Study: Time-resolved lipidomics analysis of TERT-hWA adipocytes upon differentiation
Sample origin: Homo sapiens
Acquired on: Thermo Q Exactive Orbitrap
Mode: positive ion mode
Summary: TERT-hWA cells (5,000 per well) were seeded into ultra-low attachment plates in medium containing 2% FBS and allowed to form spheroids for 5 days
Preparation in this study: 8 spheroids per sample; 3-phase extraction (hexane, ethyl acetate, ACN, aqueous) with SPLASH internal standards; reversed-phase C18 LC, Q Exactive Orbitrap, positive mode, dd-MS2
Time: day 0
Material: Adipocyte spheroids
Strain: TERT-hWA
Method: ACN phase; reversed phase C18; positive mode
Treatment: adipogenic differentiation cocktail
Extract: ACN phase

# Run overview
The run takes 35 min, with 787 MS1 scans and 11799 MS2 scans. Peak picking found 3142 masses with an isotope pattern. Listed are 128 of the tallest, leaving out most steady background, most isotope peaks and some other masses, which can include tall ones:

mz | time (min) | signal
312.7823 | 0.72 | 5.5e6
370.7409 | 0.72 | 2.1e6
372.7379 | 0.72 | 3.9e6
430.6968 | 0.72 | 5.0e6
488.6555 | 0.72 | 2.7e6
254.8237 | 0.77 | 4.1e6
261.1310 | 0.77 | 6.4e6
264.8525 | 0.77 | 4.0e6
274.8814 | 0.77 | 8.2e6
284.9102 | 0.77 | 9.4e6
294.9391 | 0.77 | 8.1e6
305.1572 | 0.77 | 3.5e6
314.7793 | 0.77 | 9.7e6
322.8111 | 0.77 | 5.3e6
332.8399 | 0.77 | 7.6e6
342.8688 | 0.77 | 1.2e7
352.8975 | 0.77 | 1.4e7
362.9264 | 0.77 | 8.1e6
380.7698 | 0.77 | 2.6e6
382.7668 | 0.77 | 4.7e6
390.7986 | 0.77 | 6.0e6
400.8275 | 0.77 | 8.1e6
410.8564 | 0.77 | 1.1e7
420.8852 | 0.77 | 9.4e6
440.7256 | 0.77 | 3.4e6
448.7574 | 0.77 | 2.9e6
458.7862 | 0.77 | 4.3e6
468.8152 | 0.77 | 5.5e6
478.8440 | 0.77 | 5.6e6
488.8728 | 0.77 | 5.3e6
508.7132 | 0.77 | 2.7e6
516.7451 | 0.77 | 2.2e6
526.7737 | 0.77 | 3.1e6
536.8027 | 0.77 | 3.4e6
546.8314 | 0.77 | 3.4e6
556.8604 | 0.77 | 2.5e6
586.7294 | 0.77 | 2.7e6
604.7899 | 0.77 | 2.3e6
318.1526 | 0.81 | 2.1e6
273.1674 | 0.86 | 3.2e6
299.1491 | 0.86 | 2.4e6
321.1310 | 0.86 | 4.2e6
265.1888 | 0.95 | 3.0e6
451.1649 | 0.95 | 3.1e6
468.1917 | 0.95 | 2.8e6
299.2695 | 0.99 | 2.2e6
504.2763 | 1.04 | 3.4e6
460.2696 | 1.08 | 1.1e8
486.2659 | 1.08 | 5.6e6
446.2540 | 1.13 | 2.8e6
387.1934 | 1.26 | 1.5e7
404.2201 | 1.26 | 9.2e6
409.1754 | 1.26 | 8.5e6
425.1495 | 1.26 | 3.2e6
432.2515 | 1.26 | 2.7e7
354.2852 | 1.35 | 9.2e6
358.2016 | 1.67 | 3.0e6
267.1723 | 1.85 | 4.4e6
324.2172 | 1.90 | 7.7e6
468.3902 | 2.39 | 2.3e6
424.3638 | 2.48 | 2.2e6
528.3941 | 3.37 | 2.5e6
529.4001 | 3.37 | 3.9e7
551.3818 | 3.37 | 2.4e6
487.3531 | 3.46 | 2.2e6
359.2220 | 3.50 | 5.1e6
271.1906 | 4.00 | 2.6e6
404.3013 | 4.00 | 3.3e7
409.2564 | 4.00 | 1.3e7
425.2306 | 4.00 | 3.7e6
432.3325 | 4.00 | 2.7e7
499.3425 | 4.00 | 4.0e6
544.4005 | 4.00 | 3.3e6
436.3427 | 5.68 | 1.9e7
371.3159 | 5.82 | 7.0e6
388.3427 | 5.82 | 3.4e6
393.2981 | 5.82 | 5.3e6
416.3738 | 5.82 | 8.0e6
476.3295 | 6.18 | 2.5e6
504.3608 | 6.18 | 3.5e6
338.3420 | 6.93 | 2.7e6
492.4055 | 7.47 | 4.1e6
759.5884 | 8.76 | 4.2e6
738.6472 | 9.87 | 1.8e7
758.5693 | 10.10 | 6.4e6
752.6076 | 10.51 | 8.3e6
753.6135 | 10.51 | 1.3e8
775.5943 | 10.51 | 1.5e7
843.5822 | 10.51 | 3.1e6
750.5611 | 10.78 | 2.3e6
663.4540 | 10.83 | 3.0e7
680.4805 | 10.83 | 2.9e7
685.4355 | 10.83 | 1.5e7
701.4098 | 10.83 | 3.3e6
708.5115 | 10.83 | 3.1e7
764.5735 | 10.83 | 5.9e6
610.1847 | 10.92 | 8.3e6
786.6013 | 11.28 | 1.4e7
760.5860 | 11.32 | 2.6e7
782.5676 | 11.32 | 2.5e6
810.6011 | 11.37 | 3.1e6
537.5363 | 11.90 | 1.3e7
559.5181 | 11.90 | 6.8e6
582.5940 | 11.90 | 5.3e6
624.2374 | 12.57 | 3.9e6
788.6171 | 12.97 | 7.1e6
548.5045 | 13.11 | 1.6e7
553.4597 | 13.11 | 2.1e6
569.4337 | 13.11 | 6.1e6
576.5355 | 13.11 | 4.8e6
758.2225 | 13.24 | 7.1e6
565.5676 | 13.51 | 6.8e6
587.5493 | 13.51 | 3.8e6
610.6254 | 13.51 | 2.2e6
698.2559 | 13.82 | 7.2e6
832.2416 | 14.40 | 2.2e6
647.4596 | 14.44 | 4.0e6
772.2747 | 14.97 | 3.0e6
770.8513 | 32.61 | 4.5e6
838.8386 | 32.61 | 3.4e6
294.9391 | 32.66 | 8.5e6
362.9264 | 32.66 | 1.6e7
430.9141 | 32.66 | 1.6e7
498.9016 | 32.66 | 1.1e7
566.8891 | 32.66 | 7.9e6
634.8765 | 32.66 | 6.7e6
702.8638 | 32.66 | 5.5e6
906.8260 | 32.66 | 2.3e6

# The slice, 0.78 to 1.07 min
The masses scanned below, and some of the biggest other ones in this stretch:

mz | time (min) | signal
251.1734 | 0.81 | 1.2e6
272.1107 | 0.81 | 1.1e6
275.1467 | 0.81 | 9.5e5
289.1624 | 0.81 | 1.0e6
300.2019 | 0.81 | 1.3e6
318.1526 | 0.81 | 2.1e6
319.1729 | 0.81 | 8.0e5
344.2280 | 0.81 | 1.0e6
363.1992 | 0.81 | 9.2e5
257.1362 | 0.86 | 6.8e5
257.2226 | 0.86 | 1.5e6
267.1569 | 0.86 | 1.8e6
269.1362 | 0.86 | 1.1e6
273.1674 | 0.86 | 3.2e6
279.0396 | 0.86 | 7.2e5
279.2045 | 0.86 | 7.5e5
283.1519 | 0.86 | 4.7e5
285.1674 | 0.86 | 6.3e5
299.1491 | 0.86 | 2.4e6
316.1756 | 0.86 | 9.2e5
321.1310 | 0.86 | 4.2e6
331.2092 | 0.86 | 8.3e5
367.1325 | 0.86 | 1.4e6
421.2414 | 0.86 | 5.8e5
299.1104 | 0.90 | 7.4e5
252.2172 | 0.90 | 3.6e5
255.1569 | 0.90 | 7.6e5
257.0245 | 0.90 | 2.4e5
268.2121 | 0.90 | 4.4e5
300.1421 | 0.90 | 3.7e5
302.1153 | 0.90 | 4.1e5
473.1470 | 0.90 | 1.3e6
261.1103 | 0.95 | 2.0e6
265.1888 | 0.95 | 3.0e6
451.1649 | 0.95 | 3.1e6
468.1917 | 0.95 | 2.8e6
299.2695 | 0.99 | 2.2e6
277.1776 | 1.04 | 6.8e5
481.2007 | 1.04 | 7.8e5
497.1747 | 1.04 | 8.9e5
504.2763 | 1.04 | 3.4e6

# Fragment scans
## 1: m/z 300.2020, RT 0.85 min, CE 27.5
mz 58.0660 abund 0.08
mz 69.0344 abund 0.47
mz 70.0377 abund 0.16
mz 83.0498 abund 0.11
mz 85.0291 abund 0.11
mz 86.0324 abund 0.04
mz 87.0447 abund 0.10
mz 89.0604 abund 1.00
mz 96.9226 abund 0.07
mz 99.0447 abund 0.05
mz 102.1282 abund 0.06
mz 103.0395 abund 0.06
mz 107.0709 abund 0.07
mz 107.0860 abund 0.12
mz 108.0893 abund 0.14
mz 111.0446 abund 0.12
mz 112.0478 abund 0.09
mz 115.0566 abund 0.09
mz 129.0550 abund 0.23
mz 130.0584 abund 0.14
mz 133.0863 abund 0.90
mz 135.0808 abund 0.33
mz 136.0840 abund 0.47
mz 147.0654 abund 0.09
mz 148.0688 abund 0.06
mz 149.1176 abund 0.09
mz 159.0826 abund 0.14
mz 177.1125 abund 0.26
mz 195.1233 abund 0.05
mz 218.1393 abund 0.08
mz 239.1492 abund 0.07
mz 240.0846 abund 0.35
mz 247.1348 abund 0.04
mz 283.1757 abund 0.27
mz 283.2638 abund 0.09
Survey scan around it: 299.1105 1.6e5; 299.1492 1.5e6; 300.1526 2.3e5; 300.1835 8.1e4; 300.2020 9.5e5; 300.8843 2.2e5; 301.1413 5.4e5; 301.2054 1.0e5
[M+NH4]+ of C12H26O7; best candidate, uncertain: Hexaethylene glycol, OCCOCCOCCOCCOCCOCCO.
Structure candidates for C12H26O7 [M+NH4]+, most likely first: Hexaethylene glycol, OCCOCCOCCOCCOCCOCCO (58%) | something else (42%)
Fragment ions: 69.0344 C4H5O+ | 83.0498 C5H7O+ | 85.0291 C4H5O2+ | 87.0447 C4H7O2+ | 89.0604 C4H9O2+ | 99.0447 C5H7O2+ | 103.0395 C4H7O3+ | 107.0709 C4H11O3+ | 107.0860 C8H11+ | 111.0446 C6H7O2+ | 129.0550 C6H9O3+ | 133.0863 C6H13O3+ | 135.0808 C9H11O+ | 147.0654 C6H11O4+ | 149.1176 C7H17O3+ | 195.1233 C8H19O5+ | 218.1393 C10H20NO4+ | 239.1492 C10H23O6+ (C2H7NO lost) | 283.1757 C12H27O7+ (NH3 lost)

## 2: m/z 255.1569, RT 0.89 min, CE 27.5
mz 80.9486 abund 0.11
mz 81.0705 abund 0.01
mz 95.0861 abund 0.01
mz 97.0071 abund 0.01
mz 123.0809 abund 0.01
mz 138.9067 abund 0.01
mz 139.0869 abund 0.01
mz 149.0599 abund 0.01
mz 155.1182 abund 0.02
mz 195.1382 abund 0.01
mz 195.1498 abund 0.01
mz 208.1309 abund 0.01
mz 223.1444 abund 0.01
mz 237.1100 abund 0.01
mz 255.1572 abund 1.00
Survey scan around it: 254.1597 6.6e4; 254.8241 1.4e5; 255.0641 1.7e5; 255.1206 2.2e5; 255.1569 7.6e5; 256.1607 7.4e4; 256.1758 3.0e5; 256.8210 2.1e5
No confident match or formula. The spectrum may be mixed.

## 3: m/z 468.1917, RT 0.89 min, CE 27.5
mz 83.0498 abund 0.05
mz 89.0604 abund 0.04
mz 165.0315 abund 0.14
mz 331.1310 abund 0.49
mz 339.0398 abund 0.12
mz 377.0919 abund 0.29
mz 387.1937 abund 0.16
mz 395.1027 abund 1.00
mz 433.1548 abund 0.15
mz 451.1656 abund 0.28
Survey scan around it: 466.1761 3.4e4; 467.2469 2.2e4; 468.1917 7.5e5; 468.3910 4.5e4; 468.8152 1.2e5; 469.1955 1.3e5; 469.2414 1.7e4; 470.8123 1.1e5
Precursor loses NH3 to 451.1656, H2O + NH3 to 433.1548. By mass alone: 83.0498 C5H7O+.

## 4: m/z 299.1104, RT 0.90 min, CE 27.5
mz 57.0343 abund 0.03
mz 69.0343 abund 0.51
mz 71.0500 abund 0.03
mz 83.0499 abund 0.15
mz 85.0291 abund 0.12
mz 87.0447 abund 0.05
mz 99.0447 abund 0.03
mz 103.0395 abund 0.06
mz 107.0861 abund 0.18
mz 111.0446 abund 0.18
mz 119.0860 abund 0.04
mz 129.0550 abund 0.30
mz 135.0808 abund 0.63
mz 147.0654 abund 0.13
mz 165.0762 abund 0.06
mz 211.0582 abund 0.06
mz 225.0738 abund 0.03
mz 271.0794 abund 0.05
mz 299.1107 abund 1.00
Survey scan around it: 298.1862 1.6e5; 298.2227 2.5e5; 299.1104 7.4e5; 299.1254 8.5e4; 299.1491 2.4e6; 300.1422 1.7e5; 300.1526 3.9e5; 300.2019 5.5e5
Likely formula C12H20O7 ([M+Na]+, ion C12H20NaO7+). The spectrum may be mixed.
Structure candidates for C12H20O7 [M+Na]+, most likely first: 3R-[3R-(3R-Hydroxybutyryloxy)-butyryloxy)buteric acid, CC(O)CC(=O)OC(C)CC(=O)OC(C)CC(=O)O (49%) | something else (51%)
Fragment ions: 57.0343 C3H5O+ | 69.0343 C4H5O+ | 71.0500 C4H7O+ | 83.0499 C5H7O+ | 85.0291 C4H5O2+ | 87.0447 C4H7O2+ | 99.0447 C5H7O2+ | 103.0395 C4H7O3+ | 107.0861 C8H11+ | 111.0446 C6H7O2+ | 119.0860 C9H11+ | 129.0550 C6H9O3+ | 135.0808 C9H11O+ | 147.0654 C6H11O4+ | 165.0762 C6H13O5+ | 211.0582 C8H12NaO5+ (C4H8O2 lost) | 225.0738 C9H14NaO5+ (C3H6O2 lost) | 271.0794 C10H16NaO7+ (C2H4 lost) | 299.1107 C12H20NaO7+ (precursor)

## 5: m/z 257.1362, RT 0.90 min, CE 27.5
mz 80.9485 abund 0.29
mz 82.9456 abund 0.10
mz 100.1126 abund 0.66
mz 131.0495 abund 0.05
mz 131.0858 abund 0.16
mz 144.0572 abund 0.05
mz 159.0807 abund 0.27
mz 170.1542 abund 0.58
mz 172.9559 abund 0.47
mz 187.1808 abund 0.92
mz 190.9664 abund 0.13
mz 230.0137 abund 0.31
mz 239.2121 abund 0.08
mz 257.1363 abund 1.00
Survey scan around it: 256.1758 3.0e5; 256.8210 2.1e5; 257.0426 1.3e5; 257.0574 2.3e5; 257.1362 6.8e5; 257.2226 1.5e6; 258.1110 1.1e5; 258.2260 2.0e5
By mass alone: 131.0858 C10H11+, 100.1126 C6H14N+. The spectrum may be mixed.

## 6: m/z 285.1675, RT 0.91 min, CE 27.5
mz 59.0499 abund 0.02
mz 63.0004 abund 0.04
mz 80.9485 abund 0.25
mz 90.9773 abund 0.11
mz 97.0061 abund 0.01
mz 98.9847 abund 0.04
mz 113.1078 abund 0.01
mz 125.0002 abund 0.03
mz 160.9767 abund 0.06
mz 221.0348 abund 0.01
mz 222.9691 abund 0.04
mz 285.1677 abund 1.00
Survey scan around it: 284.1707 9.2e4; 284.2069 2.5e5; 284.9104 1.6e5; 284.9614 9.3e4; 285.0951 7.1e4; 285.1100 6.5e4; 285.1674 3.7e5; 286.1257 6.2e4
Ion formula probably C13H26NaO5+. This ion alone may not settle the call. The spectrum may be mixed.

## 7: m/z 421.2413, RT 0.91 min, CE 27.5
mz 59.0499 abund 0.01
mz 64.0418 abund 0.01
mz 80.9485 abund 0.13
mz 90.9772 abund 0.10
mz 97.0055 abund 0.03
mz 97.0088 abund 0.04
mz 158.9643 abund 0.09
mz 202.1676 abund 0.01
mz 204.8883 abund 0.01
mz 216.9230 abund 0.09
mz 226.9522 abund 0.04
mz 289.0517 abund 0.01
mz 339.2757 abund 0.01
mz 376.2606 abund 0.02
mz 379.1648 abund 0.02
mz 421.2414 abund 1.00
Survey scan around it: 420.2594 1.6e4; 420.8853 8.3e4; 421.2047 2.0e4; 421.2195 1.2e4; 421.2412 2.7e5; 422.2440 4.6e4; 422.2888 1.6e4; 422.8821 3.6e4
The ion is C18H38NaO9+. This ion alone may not settle the call.

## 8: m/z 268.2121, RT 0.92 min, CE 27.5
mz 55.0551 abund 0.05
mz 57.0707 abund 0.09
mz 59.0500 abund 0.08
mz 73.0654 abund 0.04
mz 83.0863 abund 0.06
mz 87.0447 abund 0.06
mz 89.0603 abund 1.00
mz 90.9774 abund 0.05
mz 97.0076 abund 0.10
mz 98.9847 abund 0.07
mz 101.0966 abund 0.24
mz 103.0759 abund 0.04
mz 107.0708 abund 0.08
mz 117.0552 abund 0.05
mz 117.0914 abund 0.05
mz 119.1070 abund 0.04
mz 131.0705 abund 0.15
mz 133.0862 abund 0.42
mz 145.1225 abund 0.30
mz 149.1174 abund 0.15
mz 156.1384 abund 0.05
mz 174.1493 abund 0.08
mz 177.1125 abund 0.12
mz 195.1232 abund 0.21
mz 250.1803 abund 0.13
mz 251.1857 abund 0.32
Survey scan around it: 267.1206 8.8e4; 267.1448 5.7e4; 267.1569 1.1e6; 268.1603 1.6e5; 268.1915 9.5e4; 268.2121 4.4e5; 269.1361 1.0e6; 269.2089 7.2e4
Likely Tetraethyleneglycol monobutyl ether, CCCCOCCOCCOCCOCCO (C12H26O5, [M+NH4]+). Class: Organooxygen compounds.
Structure candidates for C12H26O5 [M+NH4]+, most likely first: Tetraethyleneglycol monobutyl ether, CCCCOCCOCCOCCOCCO (87%) | something else (13%)
Fragment ions: 55.0551 C4H7+ | 57.0707 C4H9+ (*CCCC) | 59.0500 C3H7O+ | 73.0654 C4H9O+ (*OCCCC) | 83.0863 C6H11+ | 87.0447 C4H7O2+ | 89.0603 C4H9O2+ (*CCOCCO) | 101.0966 C6H13O+ (*CCOCCCC) | 103.0759 C5H11O2+ | 107.0708 C4H11O3+ (*OCCOCCO) | 117.0552 C5H9O3+ | 117.0914 C6H13O2+ (*OCCOCCCC) | 119.1070 C6H15O2+ (*OCCOCCCC) | 131.0705 C6H11O3+ | 133.0862 C6H13O3+ (*CCOCCOCCO) | 145.1225 C8H17O2+ (*CCOCCOCCCC) | 149.1174 C7H17O3+ | 156.1384 C9H18NO+ | 174.1493 C9H20NO2+ | 195.1232 C8H19O5+ (*OCCOCCOCCOCCO) | 251.1857 C12H27O5+ (NH3 lost)

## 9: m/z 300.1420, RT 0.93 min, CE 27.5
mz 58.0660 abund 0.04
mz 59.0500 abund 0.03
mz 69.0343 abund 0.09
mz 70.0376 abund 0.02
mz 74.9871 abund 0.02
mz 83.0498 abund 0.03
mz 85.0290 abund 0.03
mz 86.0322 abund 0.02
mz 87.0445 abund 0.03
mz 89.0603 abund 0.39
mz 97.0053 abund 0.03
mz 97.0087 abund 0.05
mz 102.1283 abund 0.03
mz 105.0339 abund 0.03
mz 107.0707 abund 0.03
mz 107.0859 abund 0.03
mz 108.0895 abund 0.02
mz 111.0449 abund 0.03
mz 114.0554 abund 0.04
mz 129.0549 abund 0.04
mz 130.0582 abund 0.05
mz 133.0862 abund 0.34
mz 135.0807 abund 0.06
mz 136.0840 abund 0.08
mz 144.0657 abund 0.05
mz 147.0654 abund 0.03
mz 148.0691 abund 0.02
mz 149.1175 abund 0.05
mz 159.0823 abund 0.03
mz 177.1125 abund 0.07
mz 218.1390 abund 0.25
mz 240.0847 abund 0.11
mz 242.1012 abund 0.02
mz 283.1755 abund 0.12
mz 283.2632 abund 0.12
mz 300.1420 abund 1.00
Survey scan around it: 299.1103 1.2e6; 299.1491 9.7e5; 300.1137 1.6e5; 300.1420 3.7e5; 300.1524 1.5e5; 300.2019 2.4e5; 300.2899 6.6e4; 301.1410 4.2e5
Ion formula probably C12H23NNaO6+. This ion alone may not settle the call. The spectrum may be mixed.
Fragment ions: 58.0660 C3H8N+ | 59.0500 C3H7O+ | 69.0343 C4H5O+ | 83.0498 C5H7O+ | 85.0290 C4H5O2+ | 87.0445 C4H7O2+ | 89.0603 C4H9O2+ | 102.1283 C6H16N+ | 105.0339 C7H5O+ | 107.0707 C4H11O3+ | 107.0859 C8H11+ | 111.0449 C6H7O2+ | 114.0554 C5H8NO2+ | 129.0549 C6H9O3+ | 133.0862 C6H13O3+ | 135.0807 C9H11O+ | 144.0657 C6H10NO3+ | 147.0654 C6H11O4+ | 149.1175 C7H17O3+ | 177.1125 C8H17O4+ | 218.1390 C10H20NO4+ (C2H3NaO2 lost) | 240.0847 C9H15NNaO5+ (C3H8O lost) | 242.1012 C9H17NNaO5+ (C3H6O lost) | 300.1420 C12H23NNaO6+ (precursor)

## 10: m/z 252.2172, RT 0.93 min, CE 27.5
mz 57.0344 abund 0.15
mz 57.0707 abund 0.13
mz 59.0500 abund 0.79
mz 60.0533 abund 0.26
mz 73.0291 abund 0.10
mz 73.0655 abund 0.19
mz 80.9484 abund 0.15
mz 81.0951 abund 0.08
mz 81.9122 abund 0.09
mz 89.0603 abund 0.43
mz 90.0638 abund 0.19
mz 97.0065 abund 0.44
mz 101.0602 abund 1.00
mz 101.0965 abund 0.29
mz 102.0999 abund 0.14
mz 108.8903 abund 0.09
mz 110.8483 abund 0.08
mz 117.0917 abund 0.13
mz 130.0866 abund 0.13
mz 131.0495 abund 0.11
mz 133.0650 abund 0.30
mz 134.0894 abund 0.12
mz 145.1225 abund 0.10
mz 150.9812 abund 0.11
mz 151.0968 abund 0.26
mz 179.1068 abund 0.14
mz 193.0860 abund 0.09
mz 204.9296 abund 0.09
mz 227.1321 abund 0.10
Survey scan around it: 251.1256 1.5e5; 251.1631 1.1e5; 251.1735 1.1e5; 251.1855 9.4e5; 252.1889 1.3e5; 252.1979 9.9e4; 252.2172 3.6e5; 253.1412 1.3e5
Likely formula C12H26O4 ([M+NH4]+, ion C12H30NO4+). Class: Organooxygen compounds. This scan alone may not settle the call. The spectrum may be mixed.
Fragment ions: 57.0344 C3H5O+ | 57.0707 C4H9+ | 59.0500 C3H7O+ | 73.0291 C3H5O2+ | 73.0655 C4H9O+ | 89.0603 C4H9O2+ | 101.0602 C5H9O2+ | 101.0965 C6H13O+ | 117.0917 C6H13O2+ | 151.0968 C6H15O4+

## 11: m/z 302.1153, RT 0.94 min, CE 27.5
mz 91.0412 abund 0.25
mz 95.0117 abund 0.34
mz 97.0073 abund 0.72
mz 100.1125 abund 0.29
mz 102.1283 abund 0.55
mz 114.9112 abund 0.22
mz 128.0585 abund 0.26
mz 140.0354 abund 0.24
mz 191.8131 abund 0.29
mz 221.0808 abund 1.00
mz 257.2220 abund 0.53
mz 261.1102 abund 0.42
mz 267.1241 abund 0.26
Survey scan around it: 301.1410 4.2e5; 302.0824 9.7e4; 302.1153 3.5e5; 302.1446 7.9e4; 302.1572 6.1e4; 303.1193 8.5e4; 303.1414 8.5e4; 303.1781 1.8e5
By mass alone: 102.1283 C6H16N+, 100.1125 C6H14N+. The spectrum may be mixed.

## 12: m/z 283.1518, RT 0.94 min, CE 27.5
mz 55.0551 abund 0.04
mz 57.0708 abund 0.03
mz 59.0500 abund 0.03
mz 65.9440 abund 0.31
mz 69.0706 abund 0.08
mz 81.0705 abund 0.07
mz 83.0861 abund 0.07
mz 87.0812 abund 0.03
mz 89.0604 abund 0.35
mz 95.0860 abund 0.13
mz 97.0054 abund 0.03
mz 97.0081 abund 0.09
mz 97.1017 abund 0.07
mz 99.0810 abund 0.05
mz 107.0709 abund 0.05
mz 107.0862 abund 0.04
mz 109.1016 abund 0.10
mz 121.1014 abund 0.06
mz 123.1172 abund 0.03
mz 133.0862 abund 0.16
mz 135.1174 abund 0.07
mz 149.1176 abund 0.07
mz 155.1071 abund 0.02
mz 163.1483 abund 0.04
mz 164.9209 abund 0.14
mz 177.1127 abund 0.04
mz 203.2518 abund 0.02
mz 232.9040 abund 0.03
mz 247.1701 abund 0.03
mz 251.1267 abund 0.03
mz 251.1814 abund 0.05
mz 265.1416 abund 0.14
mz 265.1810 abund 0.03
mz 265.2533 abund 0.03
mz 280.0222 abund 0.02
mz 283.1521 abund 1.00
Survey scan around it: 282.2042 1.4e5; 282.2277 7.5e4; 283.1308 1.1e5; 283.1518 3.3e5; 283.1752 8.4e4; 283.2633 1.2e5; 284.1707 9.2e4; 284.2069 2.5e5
Ion formula probably C13H24NaO5+. This scan alone may not settle the call. The spectrum may be mixed.
Fragment ions: 55.0551 C4H7+ | 57.0708 C4H9+ | 59.0500 C3H7O+ | 69.0706 C5H9+ | 81.0705 C6H9+ | 83.0861 C6H11+ | 87.0812 C5H11O+ | 89.0604 C4H9O2+ | 95.0860 C7H11+ | 97.1017 C7H13+ | 99.0810 C6H11O+ | 107.0709 C4H11O3+ | 107.0862 C8H11+ | 109.1016 C8H13+ | 121.1014 C9H13+ | 123.1172 C9H15+ | 133.0862 C6H13O3+ | 135.1174 C10H15+ | 149.1176 C7H17O3+ | 155.1071 C9H15O2+ | 163.1483 C12H19+ | 177.1127 C8H17O4+ | 251.1267 C12H20NaO4+ (CH4O lost) | 265.1416 C13H22NaO4+ (H2O lost) | 283.1521 C13H24NaO5+ (precursor)

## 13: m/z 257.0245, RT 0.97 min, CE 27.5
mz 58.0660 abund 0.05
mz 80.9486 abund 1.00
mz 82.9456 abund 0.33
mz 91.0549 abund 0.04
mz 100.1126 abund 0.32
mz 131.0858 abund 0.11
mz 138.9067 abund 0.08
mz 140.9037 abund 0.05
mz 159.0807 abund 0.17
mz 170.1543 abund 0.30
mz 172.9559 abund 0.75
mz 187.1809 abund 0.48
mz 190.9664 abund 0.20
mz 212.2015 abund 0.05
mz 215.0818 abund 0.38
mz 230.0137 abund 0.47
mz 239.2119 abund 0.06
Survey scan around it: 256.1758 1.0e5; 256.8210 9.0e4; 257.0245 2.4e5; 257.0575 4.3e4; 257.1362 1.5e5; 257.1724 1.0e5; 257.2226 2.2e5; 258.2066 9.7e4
Precursor loses HCN to 230.0137. The spectrum may be mixed.

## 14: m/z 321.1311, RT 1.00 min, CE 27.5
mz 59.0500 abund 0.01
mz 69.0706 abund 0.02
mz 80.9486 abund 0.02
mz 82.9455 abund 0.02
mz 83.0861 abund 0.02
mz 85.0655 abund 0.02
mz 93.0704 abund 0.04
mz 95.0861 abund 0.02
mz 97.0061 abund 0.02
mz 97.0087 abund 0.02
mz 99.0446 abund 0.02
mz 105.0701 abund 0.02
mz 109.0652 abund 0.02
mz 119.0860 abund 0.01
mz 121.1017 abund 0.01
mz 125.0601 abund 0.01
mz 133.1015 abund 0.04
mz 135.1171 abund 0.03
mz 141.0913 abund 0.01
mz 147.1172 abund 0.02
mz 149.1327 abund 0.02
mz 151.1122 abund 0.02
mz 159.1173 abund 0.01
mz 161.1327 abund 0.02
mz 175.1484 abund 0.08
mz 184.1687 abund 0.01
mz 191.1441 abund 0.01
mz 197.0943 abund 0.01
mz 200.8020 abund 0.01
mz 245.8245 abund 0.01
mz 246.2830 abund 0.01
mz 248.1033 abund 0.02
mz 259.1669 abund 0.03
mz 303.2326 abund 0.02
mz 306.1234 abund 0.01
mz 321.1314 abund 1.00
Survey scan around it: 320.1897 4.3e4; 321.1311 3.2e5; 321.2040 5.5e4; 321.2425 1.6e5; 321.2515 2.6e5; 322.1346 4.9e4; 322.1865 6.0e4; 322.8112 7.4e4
Appears at about the same time as scan 1, and together they fit one molecule, C12H26O7, as [M+NH4]+ there and [M+K]+ here. So this ion is probably C12H26KO7+.
Fragment ions: 59.0500 C3H7O+ | 69.0706 C5H9+ | 83.0861 C6H11+ | 85.0655 C5H9O+ | 93.0704 C7H9+ | 95.0861 C7H11+ | 97.0061 C3H6KO+ | 99.0446 C5H7O2+ | 105.0701 C8H9+ | 109.0652 C7H9O+ | 119.0860 C9H11+ | 121.1017 C9H13+ | 125.0601 C7H9O2+ | 133.1015 C10H13+ | 135.1171 C10H15+ | 141.0913 C8H13O2+ | 147.1172 C11H15+ | 149.1327 C11H17+ | 151.1122 C10H15O+ | 159.1173 C12H15+ | 161.1327 C12H17+ | 197.0943 C9H18KO2+ | 321.1314 C12H26KO7+ (precursor)

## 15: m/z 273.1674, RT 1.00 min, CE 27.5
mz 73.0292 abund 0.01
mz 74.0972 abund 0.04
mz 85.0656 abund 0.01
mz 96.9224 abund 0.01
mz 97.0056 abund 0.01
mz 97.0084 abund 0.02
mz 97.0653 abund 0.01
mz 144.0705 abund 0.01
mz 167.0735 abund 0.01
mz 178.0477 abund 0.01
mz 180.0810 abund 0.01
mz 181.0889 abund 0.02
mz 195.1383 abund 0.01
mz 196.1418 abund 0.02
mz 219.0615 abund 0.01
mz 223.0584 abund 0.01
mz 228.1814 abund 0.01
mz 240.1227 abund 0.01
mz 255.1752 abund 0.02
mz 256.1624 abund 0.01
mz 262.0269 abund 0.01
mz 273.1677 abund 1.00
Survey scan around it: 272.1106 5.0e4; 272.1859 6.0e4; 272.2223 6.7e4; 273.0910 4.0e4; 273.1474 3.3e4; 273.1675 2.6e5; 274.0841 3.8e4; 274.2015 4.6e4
Appears at about the same time as scan 8, and together they fit one molecule, C12H26O5, as [M+NH4]+ there and [M+Na]+ here. That would make the ion C12H26NaO5+.

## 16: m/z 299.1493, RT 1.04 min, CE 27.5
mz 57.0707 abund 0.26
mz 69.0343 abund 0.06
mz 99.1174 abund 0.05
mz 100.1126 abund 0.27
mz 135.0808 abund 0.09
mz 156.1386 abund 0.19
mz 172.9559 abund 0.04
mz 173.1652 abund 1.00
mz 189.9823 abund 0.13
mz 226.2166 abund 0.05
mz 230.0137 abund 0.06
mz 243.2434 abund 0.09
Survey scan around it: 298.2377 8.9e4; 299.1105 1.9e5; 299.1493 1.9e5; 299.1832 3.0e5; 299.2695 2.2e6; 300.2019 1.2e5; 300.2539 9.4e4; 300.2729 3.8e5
The ion is C15H23O6+. This scan alone may not settle the call. Much of the strong signal is not assigned to this ion. The spectrum may be mixed.

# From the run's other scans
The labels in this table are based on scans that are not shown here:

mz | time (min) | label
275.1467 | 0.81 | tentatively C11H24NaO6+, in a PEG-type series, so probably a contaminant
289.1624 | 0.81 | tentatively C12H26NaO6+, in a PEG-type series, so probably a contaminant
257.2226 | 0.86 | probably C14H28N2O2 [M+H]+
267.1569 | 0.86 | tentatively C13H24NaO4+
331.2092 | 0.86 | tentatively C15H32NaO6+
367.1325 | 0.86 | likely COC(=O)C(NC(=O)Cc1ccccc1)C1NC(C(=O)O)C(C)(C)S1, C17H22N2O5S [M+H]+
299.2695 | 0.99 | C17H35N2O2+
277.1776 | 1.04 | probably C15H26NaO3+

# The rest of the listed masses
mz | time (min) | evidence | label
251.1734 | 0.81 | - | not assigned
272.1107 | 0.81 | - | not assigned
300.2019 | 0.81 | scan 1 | tentatively Hexaethylene glycol, C12H26O7 [M+NH4]+, usually a lab contaminant
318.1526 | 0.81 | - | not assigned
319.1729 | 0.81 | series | likely a PEG-type polymer or detergent, one of a series with steps of C2H4O
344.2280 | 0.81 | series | likely a PEG-type polymer or detergent, one of a series with steps of C2H4O
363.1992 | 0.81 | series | likely a PEG-type polymer or detergent, one of a series with steps of C2H4O
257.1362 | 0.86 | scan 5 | not assigned
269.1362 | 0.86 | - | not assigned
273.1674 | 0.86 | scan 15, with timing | probably [M+Na]+ of the molecule that gives 268.2121 (likely Tetraethyleneglycol monobutyl ether), usually a lab contaminant
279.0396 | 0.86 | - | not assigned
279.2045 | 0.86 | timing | probably [M+Na]+ of the molecule that gives 257.2226 (C14H28N2O2)
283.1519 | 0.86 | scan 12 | tentatively C13H24NaO5+ (the spectrum may be mixed)
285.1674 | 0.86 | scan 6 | tentatively C13H26NaO5+ (the spectrum may be mixed)
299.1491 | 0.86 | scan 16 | probably C15H23O6+ (the spectrum may be mixed), which with 316.1756 fits [M+H]+ of C15H22O6
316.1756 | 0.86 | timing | probably [M+NH4]+ of the molecule that gives 299.1491 (C15H22O6)
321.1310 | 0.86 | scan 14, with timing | probably [M+K]+ of the molecule that gives 300.2019 (tentatively Hexaethylene glycol), usually a lab contaminant
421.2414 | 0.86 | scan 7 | probably C18H38NaO9+, in a PEG-type series, so probably a contaminant
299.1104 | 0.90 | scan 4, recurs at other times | probably C12H20O7 [M+Na]+ (the spectrum may be mixed) (perhaps background, or a peak's tail)
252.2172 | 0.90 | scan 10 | probably C12H26O4 [M+NH4]+ (the spectrum may be mixed)
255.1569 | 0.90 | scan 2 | not assigned
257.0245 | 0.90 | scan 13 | not assigned
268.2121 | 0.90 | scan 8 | likely Tetraethyleneglycol monobutyl ether, C12H26O5 [M+NH4]+, usually a lab contaminant
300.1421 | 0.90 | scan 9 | tentatively C12H23NNaO6+ (the spectrum may be mixed)
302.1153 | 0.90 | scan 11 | not assigned
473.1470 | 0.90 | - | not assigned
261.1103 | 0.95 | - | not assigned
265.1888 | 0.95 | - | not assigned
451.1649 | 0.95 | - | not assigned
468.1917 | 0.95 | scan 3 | not assigned
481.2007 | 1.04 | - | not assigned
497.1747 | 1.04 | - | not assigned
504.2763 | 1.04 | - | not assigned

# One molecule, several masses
- At 0.81 min, 2 masses probably come from one molecule, tentatively Hexaethylene glycol (C12H26O7), usually a lab contaminant: 300.2019 [M+NH4]+ and 321.1310 [M+K]+.
- At 0.86 min, 2 masses probably come from one molecule, C14H28N2O2: 257.2226 [M+H]+ and 279.2045 [M+Na]+.
- At 0.86 min, 2 masses probably come from one molecule, C15H22O6: 299.1491 [M+H]+ and 316.1756 [M+NH4]+.
- At 0.90 min, 2 masses probably come from one molecule, likely Tetraethyleneglycol monobutyl ether (C12H26O5), usually a lab contaminant: 268.2121 [M+NH4]+ and 273.1674 [M+Na]+.